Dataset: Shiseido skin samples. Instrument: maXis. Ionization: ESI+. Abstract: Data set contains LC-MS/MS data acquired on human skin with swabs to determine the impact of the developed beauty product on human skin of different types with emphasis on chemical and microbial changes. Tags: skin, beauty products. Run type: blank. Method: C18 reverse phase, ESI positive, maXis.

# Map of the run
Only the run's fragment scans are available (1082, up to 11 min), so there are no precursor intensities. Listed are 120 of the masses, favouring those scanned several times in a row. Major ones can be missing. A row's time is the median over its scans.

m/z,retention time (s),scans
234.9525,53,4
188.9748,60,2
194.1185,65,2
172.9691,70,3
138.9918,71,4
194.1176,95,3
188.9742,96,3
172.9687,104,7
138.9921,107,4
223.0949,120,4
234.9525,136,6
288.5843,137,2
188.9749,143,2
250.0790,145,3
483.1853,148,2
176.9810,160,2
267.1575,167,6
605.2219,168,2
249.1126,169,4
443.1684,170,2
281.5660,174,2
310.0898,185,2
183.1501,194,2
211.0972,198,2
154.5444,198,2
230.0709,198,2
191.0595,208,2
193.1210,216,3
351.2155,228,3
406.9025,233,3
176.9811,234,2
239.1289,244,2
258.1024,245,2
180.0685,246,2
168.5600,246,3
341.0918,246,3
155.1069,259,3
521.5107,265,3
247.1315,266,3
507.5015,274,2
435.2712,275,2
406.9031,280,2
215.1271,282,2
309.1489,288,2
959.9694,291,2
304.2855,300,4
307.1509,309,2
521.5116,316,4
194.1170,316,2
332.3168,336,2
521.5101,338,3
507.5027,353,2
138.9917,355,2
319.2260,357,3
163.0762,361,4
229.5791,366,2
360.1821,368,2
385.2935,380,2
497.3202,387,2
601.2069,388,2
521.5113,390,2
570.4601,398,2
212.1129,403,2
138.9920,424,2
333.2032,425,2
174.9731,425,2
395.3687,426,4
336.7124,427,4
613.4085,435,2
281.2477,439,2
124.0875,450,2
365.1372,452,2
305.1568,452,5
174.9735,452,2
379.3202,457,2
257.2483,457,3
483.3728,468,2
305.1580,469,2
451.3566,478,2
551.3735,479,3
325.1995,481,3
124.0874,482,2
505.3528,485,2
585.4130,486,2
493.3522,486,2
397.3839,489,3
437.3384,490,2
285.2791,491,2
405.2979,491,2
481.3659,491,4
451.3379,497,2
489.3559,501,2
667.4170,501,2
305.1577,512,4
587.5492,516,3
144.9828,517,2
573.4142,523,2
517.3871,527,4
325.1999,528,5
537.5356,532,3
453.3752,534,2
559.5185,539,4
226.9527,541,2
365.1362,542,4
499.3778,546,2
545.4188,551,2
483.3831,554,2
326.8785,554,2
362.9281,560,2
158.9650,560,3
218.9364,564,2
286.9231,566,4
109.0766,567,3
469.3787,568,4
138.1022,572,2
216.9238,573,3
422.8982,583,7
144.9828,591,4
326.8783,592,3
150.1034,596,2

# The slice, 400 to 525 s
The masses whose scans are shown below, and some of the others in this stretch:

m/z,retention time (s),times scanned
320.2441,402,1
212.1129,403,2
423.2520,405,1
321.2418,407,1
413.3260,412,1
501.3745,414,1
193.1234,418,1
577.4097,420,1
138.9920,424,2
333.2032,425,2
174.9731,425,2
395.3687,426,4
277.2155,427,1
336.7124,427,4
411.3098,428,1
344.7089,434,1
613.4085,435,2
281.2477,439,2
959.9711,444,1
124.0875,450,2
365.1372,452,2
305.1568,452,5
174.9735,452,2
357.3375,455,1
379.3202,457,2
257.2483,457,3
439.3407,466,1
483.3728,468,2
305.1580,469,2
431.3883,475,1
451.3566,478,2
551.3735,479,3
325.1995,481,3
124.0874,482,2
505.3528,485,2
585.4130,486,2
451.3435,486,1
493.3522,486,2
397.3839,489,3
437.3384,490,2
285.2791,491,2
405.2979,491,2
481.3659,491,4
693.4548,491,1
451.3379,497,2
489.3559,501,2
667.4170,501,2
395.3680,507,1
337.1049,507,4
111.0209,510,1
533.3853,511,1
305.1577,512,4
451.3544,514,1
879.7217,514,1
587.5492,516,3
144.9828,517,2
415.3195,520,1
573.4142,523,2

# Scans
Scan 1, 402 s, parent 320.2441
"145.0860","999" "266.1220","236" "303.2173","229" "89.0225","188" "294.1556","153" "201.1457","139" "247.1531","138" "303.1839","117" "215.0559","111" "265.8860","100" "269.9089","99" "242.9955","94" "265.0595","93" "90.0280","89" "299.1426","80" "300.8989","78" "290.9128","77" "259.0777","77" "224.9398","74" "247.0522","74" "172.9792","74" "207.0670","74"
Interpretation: Ion formula probably C16H34NO5+. Confidence 0.69.
Annotated peaks: 89.0225 C3H5O3+ | 145.0860 C7H13O3+ | 247.1531 C12H23O5+ (C4H11N lost) | 303.2173 C16H31O5+ (NH3 lost)

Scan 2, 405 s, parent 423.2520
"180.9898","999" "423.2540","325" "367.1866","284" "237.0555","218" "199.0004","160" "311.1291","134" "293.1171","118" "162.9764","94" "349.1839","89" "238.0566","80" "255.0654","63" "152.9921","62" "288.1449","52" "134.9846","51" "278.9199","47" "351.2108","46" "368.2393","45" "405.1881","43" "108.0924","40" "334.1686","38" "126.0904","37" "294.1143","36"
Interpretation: [M+H]+ of C20H39O7P, probably dibutyl 2-dibutoxyphosphorylbutanedioate, CCCCOC(=O)CC(C(=O)OCCCC)P(=O)(OCCCC)OCCCC. Confidence 0.73.
Candidates for C20H39O7P [M+H]+, with the chance of each: 73% dibutyl 2-dibutoxyphosphorylbutanedioate, CCCCOC(=O)CC(C(=O)OCCCC)P(=O)(OCCCC)OCCCC | 27% other
Annotated peaks: 134.9846 C3H4O4P+ | 180.9898 C4H6O6P+ | 199.0004 C4H8O7P+ | 255.0654 C8H16O7P+ | 293.1171 C12H22O6P+ | 311.1291 C12H24O7P+ | 351.2108 C20H32O3P+ | 367.1866 C16H32O7P+ (C4H8 lost) | 423.2540 precursor

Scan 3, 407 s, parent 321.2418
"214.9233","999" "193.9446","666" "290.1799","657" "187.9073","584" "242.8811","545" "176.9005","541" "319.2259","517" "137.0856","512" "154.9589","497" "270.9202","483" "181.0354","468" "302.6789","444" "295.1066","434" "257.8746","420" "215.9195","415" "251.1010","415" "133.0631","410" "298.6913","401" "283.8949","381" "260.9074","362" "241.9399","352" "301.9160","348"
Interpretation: Ion formula probably C18H34NaO3+. Another ion of the same compound would help confirm this. Some main peaks are unassigned, so the spectrum may be mixed.

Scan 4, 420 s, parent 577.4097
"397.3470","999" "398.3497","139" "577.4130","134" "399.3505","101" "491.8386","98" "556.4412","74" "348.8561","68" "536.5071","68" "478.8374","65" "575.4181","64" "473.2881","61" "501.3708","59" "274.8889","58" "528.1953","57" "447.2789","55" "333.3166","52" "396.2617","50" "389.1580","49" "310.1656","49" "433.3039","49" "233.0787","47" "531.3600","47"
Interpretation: Ion formula probably C34H57O7+. Confidence 0.60.
Candidates for C34H56O7 [M+H]+, with the chance of each: 10% CC(C)C(C)CCC(C)C1CCC2C3CC=C4CC(OC5OC(CO)C(O)C(O)C5O)CCC4(C)C3C(=O)CC12C | 5% CC1CCC2(CC3CC4C5CCC6CC(OC7OC(CO)C(O)C(O)C7O)CCC6(C)C5CCC4(C)C3C2C)OC1 | 85% other
Annotated peaks: 233.0787 C13H13O4+ | 333.3166 C23H41O+ | 397.3470 C28H45O+ | 447.2789 C26H39O6+ | 577.4130 precursor

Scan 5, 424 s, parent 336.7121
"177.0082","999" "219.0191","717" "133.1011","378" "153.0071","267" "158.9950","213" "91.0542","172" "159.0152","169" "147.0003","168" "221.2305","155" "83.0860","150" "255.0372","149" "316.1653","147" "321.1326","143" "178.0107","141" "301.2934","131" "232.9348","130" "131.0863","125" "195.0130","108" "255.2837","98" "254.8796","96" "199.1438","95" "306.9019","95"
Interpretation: Unassigned.

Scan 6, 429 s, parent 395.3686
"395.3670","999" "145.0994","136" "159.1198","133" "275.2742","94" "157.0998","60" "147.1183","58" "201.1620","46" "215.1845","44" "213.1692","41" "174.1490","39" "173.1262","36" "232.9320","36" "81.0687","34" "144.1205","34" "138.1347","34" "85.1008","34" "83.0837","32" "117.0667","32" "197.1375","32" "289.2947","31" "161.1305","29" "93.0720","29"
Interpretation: Ion formula probably C29H47+.

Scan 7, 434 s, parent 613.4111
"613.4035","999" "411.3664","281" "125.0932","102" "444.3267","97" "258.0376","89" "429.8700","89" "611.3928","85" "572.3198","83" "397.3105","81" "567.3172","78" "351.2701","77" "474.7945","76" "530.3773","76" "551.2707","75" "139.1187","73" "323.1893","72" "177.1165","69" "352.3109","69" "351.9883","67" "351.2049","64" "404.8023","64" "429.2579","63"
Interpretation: Composition C35H58NaO7+; not identified further. Another ion of the same compound would help confirm this.

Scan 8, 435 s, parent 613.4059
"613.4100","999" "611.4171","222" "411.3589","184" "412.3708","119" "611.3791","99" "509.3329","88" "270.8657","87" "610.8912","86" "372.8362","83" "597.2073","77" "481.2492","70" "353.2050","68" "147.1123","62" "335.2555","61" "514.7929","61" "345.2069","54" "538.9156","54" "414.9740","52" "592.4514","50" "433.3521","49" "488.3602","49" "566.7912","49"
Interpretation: Composition C35H58NaO7+; not identified further. Another ion of the same compound would help confirm this.

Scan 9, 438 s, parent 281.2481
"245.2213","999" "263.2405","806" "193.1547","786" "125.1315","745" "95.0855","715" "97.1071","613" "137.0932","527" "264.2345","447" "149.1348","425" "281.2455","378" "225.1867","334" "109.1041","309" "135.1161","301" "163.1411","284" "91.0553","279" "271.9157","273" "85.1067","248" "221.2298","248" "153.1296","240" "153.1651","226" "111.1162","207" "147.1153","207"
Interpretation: Composition C18H33O2+; not identified further. Some main peaks are unassigned, so the spectrum may be mixed.

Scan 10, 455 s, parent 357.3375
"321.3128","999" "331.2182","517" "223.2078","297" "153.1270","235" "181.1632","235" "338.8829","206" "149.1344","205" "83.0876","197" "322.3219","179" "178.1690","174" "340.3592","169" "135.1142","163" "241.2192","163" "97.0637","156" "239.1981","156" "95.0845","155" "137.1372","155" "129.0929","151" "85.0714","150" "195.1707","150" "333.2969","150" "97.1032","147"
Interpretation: Ion formula probably C22H45O3+. Some main peaks are unassigned, so the spectrum may be mixed.

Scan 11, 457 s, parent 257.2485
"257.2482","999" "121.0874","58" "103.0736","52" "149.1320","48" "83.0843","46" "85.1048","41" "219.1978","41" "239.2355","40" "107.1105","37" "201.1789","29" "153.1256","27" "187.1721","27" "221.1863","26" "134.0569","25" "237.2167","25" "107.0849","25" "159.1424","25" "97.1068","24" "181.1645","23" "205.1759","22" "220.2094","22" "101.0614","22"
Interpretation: Ion formula probably C16H33O2+.

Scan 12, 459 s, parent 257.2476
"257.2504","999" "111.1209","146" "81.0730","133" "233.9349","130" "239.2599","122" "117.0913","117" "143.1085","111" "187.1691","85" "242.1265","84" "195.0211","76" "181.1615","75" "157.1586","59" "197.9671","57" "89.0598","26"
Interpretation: Composition C16H33O2+; not identified further. A better scan would help confirm this.

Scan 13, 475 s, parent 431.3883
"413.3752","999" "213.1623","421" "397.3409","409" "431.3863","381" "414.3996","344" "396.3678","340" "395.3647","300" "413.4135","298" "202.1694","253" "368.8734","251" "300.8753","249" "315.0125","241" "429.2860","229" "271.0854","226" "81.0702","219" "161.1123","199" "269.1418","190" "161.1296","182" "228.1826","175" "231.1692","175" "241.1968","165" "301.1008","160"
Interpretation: Ion formula probably C29H51O2+. Some main peaks are unassigned, so the spectrum may be mixed.

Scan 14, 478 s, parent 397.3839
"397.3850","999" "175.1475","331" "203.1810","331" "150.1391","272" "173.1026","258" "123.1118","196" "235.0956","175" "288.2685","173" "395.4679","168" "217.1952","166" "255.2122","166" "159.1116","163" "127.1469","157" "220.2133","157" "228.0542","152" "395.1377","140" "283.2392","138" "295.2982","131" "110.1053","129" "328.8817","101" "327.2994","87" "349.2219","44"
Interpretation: Formula candidates: C29H49+ 0.31.

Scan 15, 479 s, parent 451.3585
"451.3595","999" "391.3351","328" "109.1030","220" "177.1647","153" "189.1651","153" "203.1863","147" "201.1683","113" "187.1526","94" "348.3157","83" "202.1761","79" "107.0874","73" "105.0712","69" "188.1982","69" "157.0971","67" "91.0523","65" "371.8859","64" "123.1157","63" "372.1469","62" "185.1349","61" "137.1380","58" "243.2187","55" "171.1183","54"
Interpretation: Ion formula probably C31H47O2+.

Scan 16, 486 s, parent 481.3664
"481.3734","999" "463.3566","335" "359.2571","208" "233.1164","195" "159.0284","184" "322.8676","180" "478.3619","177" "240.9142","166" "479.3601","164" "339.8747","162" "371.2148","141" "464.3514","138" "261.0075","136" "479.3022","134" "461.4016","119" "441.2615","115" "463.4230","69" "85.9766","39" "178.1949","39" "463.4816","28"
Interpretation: Formula candidates: C27H49N2O5+ 0.35. Losses from the precursor: H2O to 463.3566.

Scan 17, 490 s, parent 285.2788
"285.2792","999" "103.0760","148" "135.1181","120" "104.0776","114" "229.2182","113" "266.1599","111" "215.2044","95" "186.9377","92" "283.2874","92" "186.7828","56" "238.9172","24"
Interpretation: Ion formula probably C18H37O2+.

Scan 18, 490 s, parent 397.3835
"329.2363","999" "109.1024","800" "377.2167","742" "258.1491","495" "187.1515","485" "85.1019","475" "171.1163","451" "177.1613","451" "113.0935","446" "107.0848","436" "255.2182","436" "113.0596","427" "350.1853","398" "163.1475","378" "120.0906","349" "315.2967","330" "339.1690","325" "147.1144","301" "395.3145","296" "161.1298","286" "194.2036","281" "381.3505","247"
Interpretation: Not annotated.

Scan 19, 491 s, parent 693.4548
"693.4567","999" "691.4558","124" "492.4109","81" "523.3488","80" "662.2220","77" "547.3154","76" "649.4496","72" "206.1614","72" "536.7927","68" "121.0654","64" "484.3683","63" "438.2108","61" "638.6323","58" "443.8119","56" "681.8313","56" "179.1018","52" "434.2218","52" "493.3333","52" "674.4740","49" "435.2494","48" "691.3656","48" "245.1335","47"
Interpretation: Composition C37H66NaO10+; not identified further. Another ion of the same compound would help confirm this.

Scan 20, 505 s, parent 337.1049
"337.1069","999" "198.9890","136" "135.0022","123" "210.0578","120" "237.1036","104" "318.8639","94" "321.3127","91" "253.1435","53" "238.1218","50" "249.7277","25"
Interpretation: Formula candidates: C16H21N2O2S2+ 0.22.

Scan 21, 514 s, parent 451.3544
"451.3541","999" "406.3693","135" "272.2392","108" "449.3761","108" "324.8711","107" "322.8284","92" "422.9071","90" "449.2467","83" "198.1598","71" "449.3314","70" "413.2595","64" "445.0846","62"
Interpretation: Ion formula probably C29H48NaO2+. Another ion of the same compound would help confirm this.

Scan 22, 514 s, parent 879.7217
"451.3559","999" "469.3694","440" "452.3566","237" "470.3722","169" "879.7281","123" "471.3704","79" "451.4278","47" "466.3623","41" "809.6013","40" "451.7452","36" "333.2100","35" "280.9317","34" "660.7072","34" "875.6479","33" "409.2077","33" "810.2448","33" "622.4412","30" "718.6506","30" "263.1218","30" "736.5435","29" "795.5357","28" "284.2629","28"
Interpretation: Ion formula probably C58H96NaO4+. A better scan would help confirm this. Confidence 0.86.

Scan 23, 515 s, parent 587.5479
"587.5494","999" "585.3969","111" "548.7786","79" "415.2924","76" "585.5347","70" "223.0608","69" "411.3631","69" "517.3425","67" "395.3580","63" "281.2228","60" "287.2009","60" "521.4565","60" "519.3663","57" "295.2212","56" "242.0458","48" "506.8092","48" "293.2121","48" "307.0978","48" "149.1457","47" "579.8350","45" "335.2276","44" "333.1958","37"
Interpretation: Composition C36H72N2NaO2+; not identified further. Another ion of the same compound would help confirm this.

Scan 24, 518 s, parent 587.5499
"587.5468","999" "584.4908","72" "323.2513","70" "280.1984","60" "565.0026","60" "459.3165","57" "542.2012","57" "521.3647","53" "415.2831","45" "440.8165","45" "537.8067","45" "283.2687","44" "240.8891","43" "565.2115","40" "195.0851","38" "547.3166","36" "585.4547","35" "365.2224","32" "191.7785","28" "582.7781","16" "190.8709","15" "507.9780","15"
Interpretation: Composition C36H72N2NaO2+; not identified further. Another ion of the same compound would help confirm this.

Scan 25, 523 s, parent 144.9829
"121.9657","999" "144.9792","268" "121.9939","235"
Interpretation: Ion formula probably C5H2N2NaS+. A better scan would help confirm this. Some main peaks are unassigned, so the spectrum may be mixed.

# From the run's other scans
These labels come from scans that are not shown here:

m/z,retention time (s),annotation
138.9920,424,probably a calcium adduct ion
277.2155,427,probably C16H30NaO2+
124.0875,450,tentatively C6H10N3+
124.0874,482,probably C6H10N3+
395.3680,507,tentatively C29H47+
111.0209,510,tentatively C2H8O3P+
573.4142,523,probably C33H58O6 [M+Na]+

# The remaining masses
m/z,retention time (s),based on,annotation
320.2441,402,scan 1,tentatively C16H34NO5+
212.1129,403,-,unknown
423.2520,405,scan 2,"likely dibutyl 2-dibutoxyphosphorylbutanedioate, C20H39O7P [M+H]+, usually a lab contaminant"
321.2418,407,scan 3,tentatively C18H34NaO3+ (the spectrum may be mixed)
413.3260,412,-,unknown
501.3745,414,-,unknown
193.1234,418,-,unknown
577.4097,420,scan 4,tentatively C34H57O7+
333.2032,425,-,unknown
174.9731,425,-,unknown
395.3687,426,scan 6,tentatively C29H47+
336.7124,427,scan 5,unknown
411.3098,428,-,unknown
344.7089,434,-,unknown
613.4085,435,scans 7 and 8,probably C35H58NaO7+
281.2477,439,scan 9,probably C18H33O2+ (the spectrum may be mixed)
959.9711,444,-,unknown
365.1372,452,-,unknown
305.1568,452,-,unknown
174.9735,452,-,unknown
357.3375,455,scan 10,tentatively C22H45O3+ (the spectrum may be mixed)
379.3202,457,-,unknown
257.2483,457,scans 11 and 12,tentatively C16H33O2+
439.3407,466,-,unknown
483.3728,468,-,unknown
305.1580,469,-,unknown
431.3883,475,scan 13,tentatively C29H51O2+ (the spectrum may be mixed)
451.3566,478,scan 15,tentatively C31H47O2+
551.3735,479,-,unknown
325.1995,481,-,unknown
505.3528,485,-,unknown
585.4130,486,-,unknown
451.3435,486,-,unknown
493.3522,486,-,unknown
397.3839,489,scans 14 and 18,unknown
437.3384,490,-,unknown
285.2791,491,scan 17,tentatively C18H37O2+
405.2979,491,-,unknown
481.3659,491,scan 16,unknown
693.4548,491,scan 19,probably C37H66NaO10+
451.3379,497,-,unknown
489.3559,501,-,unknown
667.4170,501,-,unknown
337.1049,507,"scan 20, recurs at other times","unknown (perhaps background, or a peak's tail)"
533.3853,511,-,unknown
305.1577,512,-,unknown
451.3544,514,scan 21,tentatively C29H48NaO2+
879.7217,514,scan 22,tentatively C58H96NaO4+
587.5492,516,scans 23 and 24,probably C36H72N2NaO2+
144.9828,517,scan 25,tentatively C5H2N2NaS+ (the spectrum may be mixed)
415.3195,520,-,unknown